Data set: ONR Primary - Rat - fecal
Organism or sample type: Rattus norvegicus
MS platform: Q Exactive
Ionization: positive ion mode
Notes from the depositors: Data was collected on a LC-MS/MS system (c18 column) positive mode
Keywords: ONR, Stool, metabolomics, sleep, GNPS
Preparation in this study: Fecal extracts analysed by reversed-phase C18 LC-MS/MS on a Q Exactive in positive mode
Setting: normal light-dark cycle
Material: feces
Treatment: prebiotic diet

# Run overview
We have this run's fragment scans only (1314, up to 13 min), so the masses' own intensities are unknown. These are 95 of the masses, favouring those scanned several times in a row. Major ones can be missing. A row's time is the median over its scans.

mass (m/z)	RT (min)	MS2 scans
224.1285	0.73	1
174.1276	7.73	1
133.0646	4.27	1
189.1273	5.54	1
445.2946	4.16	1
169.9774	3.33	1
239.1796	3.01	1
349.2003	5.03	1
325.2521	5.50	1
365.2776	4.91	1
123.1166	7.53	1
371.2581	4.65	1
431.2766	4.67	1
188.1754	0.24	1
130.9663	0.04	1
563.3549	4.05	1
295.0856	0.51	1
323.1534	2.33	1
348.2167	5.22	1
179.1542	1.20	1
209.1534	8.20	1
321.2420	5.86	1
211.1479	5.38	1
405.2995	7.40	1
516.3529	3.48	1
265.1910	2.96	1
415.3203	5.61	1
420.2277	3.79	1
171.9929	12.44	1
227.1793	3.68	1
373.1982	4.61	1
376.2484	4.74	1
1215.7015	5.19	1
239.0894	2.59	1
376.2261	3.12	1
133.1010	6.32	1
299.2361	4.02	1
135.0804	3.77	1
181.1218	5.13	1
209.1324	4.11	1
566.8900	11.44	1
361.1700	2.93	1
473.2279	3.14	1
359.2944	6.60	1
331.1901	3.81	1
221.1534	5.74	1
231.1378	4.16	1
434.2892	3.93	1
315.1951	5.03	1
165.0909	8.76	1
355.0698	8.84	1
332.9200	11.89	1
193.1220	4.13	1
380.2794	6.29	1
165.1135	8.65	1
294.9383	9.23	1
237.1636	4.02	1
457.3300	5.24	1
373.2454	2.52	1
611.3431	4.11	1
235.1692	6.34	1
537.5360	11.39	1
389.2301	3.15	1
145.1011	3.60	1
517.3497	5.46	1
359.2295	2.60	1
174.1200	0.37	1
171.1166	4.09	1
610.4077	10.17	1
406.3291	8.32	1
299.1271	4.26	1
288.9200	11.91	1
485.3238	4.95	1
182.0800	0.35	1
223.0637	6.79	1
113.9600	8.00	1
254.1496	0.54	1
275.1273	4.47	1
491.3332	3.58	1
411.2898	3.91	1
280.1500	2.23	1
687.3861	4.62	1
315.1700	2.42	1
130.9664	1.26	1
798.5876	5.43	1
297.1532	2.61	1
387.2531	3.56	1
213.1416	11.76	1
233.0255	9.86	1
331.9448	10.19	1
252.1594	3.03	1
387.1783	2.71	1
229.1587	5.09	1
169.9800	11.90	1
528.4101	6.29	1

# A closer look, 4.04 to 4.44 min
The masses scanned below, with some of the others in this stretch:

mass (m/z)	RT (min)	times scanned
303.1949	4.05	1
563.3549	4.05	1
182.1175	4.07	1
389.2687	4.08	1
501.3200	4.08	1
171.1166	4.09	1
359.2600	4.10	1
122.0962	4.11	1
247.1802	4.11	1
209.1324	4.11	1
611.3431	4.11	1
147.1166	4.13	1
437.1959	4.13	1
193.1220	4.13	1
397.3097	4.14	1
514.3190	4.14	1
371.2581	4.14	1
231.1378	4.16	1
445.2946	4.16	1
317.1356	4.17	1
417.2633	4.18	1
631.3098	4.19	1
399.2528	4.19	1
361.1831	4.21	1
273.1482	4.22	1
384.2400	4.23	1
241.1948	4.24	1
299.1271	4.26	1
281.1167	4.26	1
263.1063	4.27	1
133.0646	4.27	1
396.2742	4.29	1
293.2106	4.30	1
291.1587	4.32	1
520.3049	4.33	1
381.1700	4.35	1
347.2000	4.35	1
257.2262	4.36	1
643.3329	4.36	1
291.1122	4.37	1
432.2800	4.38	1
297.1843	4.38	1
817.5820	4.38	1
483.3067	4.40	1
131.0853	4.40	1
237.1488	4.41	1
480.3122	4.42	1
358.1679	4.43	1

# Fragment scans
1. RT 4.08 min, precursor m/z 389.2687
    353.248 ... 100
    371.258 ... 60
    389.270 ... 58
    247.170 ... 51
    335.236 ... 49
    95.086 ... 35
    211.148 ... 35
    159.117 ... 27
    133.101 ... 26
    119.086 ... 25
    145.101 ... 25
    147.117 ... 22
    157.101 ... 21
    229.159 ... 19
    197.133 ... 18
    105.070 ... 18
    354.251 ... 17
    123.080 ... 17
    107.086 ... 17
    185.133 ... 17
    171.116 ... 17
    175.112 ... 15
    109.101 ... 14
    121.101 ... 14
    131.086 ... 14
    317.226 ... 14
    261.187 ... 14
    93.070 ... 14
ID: Likely formula C24H40O6 ([M+H-2H2O]+, ion C24H37O4+). Likely class: Steroids and steroid derivatives.
Chance of each structure:
  11% 3beta,7alpha,12alpha-Trihydroxychol-5-en-24-oic Acid, CC(CCC(=O)O)C1CCC2C3C(O)C=C4CC(O)CCC4(C)C3CC(O)C12C as [M+H-H2O]+
  5% CC(CCC(=O)O)C1CCC2C3C(O)C(O)C4CC(O)CCC4(C)C3CC(O)C12C as [M+H-2H2O]+
  4% CC(CCC(=O)O)C1CCC2C3C(=O)C(O)C4CC(O)CCC4(C)C3CCC12C as [M+H-H2O]+
  80% other
Fragment ions:
  93.070 C7H9+
  95.086 C7H11+
  105.070 C8H9+
  107.086 C8H11+
  109.101 C8H13+
  119.086 C9H11+
  121.101 C9H13+
  123.080 C8H11O+
  131.086 C10H11+
  133.101 C10H13+
  145.101 C11H13+
  147.117 C11H15+
  157.101 C12H13+
  159.117 C12H15+
  171.116 C13H15+
  175.112 C12H15O+
  185.133 C14H17+
  197.133 C15H17+ loss of C9H20O4
  211.148 C16H19+ loss of C8H18O4
  229.159 C16H21O+ loss of C8H16O3
  247.170 C16H23O2+ loss of C8H14O2
  317.226 C24H29+
  335.236 C24H31O+ loss of 3 H2O
  353.248 C24H33O2+ loss of 2 H2O
  371.258 C24H35O3+ loss of H2O
  389.270 C24H37O4+ precursor

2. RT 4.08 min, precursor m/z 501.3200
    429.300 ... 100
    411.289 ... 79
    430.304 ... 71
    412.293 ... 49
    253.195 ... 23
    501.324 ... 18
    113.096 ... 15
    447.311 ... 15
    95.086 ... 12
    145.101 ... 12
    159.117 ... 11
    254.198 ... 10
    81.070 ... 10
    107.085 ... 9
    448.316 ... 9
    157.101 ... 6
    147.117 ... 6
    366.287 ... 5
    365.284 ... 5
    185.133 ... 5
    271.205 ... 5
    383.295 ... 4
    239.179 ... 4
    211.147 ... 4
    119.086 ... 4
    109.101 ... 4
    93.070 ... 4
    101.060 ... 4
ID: Tentative composition C28H46NaO6+.
Fragment ions:
  81.070 C6H9+
  95.086 C7H11+
  107.085 C8H11+
  113.096 C7H13O+
  145.101 C11H13+
  147.117 C11H15+
  157.101 C12H13+
  159.117 C12H15+
  185.133 C14H17+
  211.147 C16H19+
  239.179 C18H23+
  253.195 C19H25+
  271.205 C19H27O+
  365.284 C26H37O+
  383.295 C26H39O2+
  411.289 C27H39O3+
  429.300 C27H41O4+
  430.304 C25H43NaO4+•
  447.311 C27H43O5+ loss of CH3NaO
  501.324 C28H46NaO6+ precursor

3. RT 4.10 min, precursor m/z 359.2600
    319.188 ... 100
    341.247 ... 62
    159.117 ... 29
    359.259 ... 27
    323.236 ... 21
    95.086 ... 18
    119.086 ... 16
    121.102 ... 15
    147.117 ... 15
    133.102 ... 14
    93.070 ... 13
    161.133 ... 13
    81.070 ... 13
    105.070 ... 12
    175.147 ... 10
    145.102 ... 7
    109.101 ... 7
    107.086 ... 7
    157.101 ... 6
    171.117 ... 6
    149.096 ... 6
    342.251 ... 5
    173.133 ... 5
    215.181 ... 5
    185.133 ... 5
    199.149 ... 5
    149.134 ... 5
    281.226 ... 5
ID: Composition C23H35O3+; not identified further.
Chance of each structure:
  44% Norhyocholic acid, CC(CC(=O)O)C1CCC2C3C(O)C(O)C4CC(O)CCC4(C)C3CCC12C as [M+H-2H2O]+
  6% CC12CCC(O)CC1=CCC1C2CCC2(C)C(C3COC(=O)C3)CCC12 as [M+H]+
  50% other
Fragment ions:
  81.070 C6H9+
  93.070 C7H9+
  95.086 C7H11+
  105.070 C8H9+
  107.086 C8H11+
  109.101 C8H13+
  119.086 C9H11+
  121.102 C9H13+
  133.102 C10H13+
  145.102 C11H13+
  147.117 C11H15+
  149.096 C10H13O+
  157.101 C12H13+
  159.117 C12H15+
  161.133 C12H17+ loss of C11H18O3
  171.117 C13H15+ loss of C10H20O3
  173.133 C13H17+ loss of C10H18O3
  175.147 C13H19+ loss of C10H16O3
  185.133 C14H17+ loss of C9H18O3
  199.149 C15H19+ loss of C8H16O3
  215.181 C16H23+ loss of C7H12O3
  281.226 C21H29+ loss of C2H6O3
  323.236 C23H31O+ loss of 2 H2O
  341.247 C23H33O2+ loss of H2O
  359.259 C23H35O3+ precursor

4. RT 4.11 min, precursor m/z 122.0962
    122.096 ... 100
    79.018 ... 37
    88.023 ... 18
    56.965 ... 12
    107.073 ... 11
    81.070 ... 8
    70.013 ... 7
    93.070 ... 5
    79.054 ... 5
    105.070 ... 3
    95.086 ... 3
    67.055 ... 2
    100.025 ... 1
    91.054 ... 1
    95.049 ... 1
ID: Likely formula C8H11N ([M+H]+, ion C8H12N+).

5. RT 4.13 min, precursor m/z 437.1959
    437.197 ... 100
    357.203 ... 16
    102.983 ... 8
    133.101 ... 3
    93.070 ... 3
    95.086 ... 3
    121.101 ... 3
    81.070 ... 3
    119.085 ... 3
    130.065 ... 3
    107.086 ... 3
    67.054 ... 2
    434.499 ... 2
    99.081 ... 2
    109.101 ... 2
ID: Small ions: 133.101 C10H13+, 130.065 C9H8N+, 121.101 C9H13+, 119.085 C9H11+, 109.101 C8H13+, 107.086 C8H11+, 99.081 C6H11O+, 95.086 C7H11+, 93.070 C7H9+, 81.070 C6H9+, 67.054 C5H7+. Often a marker: 130.065 (indole methylene); isomers are possible. Formula: undetermined. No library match.

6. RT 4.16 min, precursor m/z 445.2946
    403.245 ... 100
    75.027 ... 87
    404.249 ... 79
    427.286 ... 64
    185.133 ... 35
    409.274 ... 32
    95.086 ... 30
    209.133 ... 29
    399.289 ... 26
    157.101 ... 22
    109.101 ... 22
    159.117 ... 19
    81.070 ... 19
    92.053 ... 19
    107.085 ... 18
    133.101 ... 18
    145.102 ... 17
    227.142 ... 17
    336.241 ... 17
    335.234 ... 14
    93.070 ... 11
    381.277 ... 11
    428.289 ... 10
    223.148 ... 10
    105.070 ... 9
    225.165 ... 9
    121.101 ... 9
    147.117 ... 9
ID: Composition C27H41O5+; not identified further.
Fragment ions:
  81.070 C6H9+
  93.070 C7H9+
  95.086 C7H11+
  105.070 C8H9+
  107.085 C8H11+
  109.101 C8H13+
  121.101 C9H13+
  133.101 C10H13+
  145.102 C11H13+
  147.117 C11H15+
  157.101 C12H13+
  159.117 C12H15+
  185.133 C14H17+
  209.133 C16H17+
  223.148 C17H19+
  225.165 C17H21+
  227.142 C16H19O+
  399.289 C26H39O3+ loss of CH2O2
  409.274 C27H37O3+ loss of 2 H2O
  427.286 C27H39O4+ loss of H2O

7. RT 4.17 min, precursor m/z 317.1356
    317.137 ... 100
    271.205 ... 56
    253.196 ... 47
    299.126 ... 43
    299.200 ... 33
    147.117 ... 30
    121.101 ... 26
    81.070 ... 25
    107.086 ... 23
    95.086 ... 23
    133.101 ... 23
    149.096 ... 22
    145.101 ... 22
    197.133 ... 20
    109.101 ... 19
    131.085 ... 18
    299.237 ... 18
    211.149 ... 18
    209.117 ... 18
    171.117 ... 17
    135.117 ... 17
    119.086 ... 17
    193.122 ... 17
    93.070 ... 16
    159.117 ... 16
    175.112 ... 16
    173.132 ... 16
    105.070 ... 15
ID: Likely formula C16H22O5 ([M+Na]+, ion C16H22NaO5+).
Fragment ions:
  81.070 C6H9+
  93.070 C7H9+
  95.086 C7H11+
  105.070 C8H9+
  107.086 C8H11+
  109.101 C8H13+
  119.086 C9H11+ loss of C7H11NaO5
  121.101 C9H13+ loss of C7H9NaO5
  131.085 C10H11+ loss of C6H11NaO5
  133.101 C10H13+ loss of C6H9NaO5
  135.117 C10H15+ loss of C6H7NaO5
  145.101 C11H13+ loss of C5H9NaO5
  147.117 C11H15+ loss of C5H7NaO5
  149.096 C10H13O+ loss of C6H9NaO4
  159.117 C12H15+ loss of C4H7NaO5
  171.117 C13H15+ loss of C3H7NaO5
  173.132 C13H17+ loss of C3H5NaO5
  175.112 C12H15O+ loss of C4H7NaO4
  193.122 C12H17O2+ loss of C4H5NaO3
  197.133 C15H17+
  209.117 C12H17O3+ loss of C4H5NaO2
  299.126 C16H20NaO4+ loss of H2O
  317.137 C16H22NaO5+ precursor

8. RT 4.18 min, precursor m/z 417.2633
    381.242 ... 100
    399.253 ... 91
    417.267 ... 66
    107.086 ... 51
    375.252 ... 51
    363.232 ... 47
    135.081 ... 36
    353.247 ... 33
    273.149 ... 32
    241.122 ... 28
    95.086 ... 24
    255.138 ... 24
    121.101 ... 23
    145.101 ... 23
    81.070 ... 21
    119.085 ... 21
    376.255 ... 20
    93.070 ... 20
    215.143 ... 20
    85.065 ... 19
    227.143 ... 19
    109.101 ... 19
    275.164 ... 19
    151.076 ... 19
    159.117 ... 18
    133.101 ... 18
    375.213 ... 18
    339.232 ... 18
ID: Neutral losses: H2O to 399.253, 2 H2O to 381.242, 3 H2O to 363.232, CH2O2 + H2O to 353.247. Candidate ion formulas, none certain: C25H37O5+, score 0.96. If C25H37O5+: fragments: 399.253 C25H35O4+, 381.242 C25H33O3+, 375.252 C23H35O4+, 363.232 C25H31O2+, 353.247 C24H33O2+, 339.232 C23H31O2+, 275.164 C17H23O3+, 273.149 C17H21O3+, 255.138 C17H19O2+, 241.122 C16H17O2+, 227.143 C16H19O+, 215.143 C15H19O+, 159.117 C12H15+, 151.076 C9H11O2+, 145.101 C11H13+, 135.081 C9H11O+, 133.101 C10H13+, 121.101 C9H13+, 119.085 C9H11+, 109.101 C8H13+, 107.086 C8H11+, 95.086 C7H11+, 93.070 C7H9+, 85.065 C5H9O+, 81.070 C6H9+. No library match. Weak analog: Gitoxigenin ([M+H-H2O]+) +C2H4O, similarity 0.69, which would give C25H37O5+.

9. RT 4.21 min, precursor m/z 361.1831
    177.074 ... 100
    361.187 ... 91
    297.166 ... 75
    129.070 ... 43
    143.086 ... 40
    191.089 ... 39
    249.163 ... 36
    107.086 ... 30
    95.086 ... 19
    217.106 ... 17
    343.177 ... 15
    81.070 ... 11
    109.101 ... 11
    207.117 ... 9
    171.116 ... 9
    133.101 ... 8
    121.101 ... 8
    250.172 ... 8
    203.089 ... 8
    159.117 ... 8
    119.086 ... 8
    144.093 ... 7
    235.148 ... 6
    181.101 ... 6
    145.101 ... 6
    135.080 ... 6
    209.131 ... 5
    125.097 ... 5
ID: Candidate ion formulas, none certain: C21H29O3S+, score 0.81. If C21H29O3S+: fragments: 297.166 C20H25S+, 249.163 C19H21+, 235.148 C18H19+, 217.106 C14H17S+, 207.117 C16H15+, 203.089 C13H15S+, 191.089 C12H15S+, 181.101 C14H13+, 177.074 C11H13S+, 171.116 C13H15+, 159.117 C12H15+, 145.101 C11H13+, 143.086 C11H11+, 135.080 C9H11O+, 133.101 C10H13+, 129.070 C10H9+, 125.097 C8H13O+, 121.101 C9H13+, 119.086 C9H11+, 109.101 C8H13+, 107.086 C8H11+, 95.086 C7H11+, 81.070 C6H9+. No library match.

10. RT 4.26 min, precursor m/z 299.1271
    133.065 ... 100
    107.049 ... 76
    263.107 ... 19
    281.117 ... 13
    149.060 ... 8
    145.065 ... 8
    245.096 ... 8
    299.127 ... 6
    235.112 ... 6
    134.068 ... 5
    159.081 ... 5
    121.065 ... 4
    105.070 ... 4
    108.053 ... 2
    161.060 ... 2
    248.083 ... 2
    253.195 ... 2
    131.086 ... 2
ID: Neutral formula C18H18O4 ([M+H]+); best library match Enterolactone, SMILES O=C1OCC(Cc2cccc(O)c2)C1Cc1cccc(O)c1.
Fragment ions:
  105.070 C8H9+ loss of C10H10O4
  107.049 C7H7O+ (*Cc1cccc(O)c1)
  121.065 C8H9O+ loss of C10H10O3
  133.065 C9H9O+ loss of C9H10O3
  145.065 C10H9O+ loss of C8H10O3
  149.060 C9H9O2+ loss of C9H10O2
  159.081 C11H11O+ loss of C7H8O3
  161.060 C10H9O2+ loss of C8H10O2
  235.112 C17H15O+ loss of CH2O2 + H2O
  245.096 C18H13O+ loss of 3 H2O
  263.107 C18H15O2+ loss of 2 H2O
  281.117 C18H17O3+ loss of H2O
  299.127 C18H19O4+ precursor

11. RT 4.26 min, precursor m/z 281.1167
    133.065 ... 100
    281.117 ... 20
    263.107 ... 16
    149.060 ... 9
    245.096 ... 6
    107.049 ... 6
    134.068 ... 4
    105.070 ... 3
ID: Appears at about the same time as scan 10, and together they fit one molecule, C18H18O4, as [M+H]+ there and [M+H-H2O]+ here. That would make the ion C18H17O3+.
Fragment ions:
  107.049 C7H7O+ loss of C11H10O2
  133.065 C9H9O+ loss of C9H8O2
  149.060 C9H9O2+ loss of C9H8O
  245.096 C18H13O+ loss of 2 H2O
  263.107 C18H15O2+ loss of H2O
  281.117 C18H17O3+ precursor

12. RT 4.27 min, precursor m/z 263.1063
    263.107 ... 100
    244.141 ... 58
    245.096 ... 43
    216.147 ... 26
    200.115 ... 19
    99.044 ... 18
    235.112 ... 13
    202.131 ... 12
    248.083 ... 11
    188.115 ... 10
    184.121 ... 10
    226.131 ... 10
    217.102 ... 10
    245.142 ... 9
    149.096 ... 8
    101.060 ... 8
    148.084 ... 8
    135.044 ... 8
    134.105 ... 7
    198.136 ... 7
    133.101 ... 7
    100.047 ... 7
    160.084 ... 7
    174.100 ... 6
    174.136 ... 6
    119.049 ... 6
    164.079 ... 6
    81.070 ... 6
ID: Composition C18H15O2+; not identified further. This scan alone may not settle the call.

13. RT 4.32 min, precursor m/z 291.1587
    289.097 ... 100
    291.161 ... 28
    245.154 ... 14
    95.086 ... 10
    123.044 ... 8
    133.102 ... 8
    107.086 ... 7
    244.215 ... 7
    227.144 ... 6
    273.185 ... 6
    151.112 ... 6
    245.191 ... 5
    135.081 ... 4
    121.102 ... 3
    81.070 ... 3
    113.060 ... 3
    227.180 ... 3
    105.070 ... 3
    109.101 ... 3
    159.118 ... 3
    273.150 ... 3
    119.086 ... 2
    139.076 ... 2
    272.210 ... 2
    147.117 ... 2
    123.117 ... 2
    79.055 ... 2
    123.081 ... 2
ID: Tentative composition C17H23O4+. This scan alone may not settle the call.

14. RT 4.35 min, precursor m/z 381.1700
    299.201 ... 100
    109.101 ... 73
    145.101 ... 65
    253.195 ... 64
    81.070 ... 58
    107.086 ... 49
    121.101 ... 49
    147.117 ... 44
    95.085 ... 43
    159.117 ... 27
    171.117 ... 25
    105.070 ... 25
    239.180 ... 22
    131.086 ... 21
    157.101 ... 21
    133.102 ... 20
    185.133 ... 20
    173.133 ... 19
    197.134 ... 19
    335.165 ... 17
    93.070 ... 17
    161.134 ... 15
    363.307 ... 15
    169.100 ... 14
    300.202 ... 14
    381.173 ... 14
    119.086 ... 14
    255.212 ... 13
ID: Tentative composition C18H30NaO5S+. This ion alone may not settle the call.
Fragment ions:
  81.070 C6H9+
  93.070 C7H9+
  95.085 C7H11+
  105.070 C8H9+
  107.086 C8H11+
  109.101 C8H13+
  119.086 C9H11+
  121.101 C9H13+
  131.086 C10H11+
  133.102 C10H13+
  145.101 C11H13+
  147.117 C11H15+
  157.101 C12H13+
  159.117 C12H15+
  169.100 C13H13+
  171.117 C13H15+
  173.133 C13H17+
  185.133 C14H17+
  197.134 C10H22NaS+ loss of C8H8O5
  335.165 C17H28NaO3S+ loss of CH2O2
  381.173 C18H30NaO5S+ precursor

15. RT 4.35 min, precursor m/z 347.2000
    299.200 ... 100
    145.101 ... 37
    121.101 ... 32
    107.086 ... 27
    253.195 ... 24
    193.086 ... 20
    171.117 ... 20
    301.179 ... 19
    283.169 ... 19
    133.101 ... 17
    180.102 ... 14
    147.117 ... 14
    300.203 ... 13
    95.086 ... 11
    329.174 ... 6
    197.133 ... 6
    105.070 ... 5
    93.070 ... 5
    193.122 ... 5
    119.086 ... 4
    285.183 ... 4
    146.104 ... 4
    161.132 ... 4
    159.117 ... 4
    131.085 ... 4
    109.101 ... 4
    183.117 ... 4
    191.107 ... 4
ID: Candidate ion formulas, none certain: C24H27O2+, score 0.53. If C24H27O2+: peaks explained: 283.169 C19H23O2+, 197.133 C15H17+, 193.122 C12H17O2+, 171.117 C13H15+, 161.132 C12H17+, 159.117 C12H15+, 147.117 C11H15+, 145.101 C11H13+, 133.101 C10H13+, 131.085 C10H11+, 121.101 C9H13+, 119.086 C9H11+, 107.086 C8H11+, 105.070 C8H9+, 95.086 C7H11+, 93.070 C7H9+. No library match.

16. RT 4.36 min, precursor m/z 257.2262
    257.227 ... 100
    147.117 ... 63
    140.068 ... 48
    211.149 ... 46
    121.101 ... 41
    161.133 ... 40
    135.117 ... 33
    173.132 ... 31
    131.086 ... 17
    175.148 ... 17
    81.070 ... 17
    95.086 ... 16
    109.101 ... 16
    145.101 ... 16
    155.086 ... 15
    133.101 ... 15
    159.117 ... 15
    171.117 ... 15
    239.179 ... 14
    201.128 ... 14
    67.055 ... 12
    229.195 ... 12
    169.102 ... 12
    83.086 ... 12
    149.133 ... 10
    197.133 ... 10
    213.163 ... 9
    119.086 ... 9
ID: Tentative composition C19H29+.
Fragment ions:
  67.055 C5H7+ loss of C14H22
  81.070 C6H9+ loss of C13H20
  83.086 C6H11+ loss of C13H18
  95.086 C7H11+ loss of C12H18
  109.101 C8H13+ loss of C11H16
  119.086 C9H11+ loss of C10H18
  121.101 C9H13+ loss of C10H16
  131.086 C10H11+ loss of C9H18
  133.101 C10H13+ loss of C9H16
  135.117 C10H15+ loss of C9H14
  145.101 C11H13+ loss of C8H16
  147.117 C11H15+ loss of C8H14
  149.133 C11H17+ loss of C8H12
  159.117 C12H15+ loss of C7H14
  161.133 C12H17+ loss of C7H12
  171.117 C13H15+ loss of C6H14
  173.132 C13H17+ loss of C6H12
  175.148 C13H19+ loss of C6H10
  213.163 C16H21+ loss of C3H8
  229.195 C17H25+ loss of C2H4
  257.227 C19H29+ precursor

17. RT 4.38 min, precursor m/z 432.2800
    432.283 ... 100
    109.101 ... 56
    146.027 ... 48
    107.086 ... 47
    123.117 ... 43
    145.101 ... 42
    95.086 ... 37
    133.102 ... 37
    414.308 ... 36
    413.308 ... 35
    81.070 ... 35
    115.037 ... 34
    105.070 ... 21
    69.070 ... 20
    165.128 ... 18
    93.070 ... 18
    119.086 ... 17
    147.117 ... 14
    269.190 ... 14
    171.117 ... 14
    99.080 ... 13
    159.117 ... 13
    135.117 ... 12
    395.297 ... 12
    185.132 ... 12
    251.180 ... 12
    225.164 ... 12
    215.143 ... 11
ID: Likely formula C24H40O5 ([M+Na]+, ion C24H40NaO5+). The selected precursor is its M+1 isotope peak.

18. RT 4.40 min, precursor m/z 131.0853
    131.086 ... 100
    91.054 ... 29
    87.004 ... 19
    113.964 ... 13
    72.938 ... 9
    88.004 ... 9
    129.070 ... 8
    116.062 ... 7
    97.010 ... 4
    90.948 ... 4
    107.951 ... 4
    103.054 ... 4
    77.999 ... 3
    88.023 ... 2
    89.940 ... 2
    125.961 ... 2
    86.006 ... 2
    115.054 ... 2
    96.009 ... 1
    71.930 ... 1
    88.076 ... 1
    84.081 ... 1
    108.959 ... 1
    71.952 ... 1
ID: Tentative composition C10H11+.

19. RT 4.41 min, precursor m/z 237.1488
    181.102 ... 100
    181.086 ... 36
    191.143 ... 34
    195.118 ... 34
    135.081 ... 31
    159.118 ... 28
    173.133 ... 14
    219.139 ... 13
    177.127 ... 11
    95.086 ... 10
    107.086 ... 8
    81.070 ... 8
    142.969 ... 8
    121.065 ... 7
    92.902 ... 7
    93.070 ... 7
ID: Composition C14H21O3+; not identified further.
Fragment ions:
  81.070 C6H9+ loss of C8H12O3
  93.070 C7H9+ loss of C7H12O3
  95.086 C7H11+ loss of C7H10O3
  107.086 C8H11+ loss of C6H10O3
  121.065 C8H9O+ loss of C6H12O2
  135.081 C9H11O+ loss of C5H10O2
  159.118 C12H15+ loss of C2H6O3
  173.133 C13H17+ loss of CH2O2 + H2O
  177.127 C12H17O+ loss of C2H4O2
  181.086 C10H13O3+ loss of C4H8
  191.143 C13H19O+ loss of CH2O2

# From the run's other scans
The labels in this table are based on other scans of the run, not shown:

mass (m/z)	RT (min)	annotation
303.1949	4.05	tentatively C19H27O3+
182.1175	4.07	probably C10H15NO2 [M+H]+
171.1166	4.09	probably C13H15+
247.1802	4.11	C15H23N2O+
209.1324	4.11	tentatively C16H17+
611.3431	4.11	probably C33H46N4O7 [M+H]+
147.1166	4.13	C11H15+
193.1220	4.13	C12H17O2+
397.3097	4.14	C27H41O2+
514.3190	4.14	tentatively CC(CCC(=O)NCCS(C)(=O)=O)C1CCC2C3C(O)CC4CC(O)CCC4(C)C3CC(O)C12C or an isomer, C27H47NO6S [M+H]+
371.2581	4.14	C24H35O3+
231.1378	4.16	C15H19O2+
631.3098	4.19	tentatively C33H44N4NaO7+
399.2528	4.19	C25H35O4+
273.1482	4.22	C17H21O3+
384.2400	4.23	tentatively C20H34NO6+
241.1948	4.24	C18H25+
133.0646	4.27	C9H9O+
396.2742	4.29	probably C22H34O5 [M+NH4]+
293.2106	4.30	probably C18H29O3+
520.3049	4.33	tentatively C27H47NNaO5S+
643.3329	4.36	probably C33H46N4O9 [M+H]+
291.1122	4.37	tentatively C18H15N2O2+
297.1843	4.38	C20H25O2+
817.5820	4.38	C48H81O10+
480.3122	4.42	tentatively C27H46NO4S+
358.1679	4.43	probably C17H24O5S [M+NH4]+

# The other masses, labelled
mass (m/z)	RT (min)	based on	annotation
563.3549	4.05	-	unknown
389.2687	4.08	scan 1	probably C24H40O6 [M+H-2H2O]+
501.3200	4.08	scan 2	tentatively C28H46NaO6+
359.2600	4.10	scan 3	C23H35O3+
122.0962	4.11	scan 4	probably C8H11N [M+H]+
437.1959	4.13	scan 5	unknown
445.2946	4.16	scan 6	C27H41O5+
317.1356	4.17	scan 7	probably C16H22O5 [M+Na]+
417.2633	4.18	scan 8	unknown
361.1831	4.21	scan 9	unknown
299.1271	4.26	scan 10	putatively Enterolactone, C18H18O4 [M+H]+
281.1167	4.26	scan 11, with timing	probably [M+H-H2O]+ of the molecule that gives 299.1271 (putatively Enterolactone)
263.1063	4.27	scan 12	probably C18H15O2+
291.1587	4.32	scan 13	tentatively C17H23O4+
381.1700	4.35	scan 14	tentatively C18H30NaO5S+
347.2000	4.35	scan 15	unknown
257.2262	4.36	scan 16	tentatively C19H29+
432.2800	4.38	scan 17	perhaps an isotope peak of C24H40NaO5+
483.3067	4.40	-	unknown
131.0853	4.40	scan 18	tentatively C10H11+
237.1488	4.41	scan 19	C14H21O3+

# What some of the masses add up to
- At 4.26 min, 2 masses probably come from one molecule, putatively Enterolactone (C18H18O4): 299.1271 [M+H]+ and 281.1167 [M+H-H2O]+.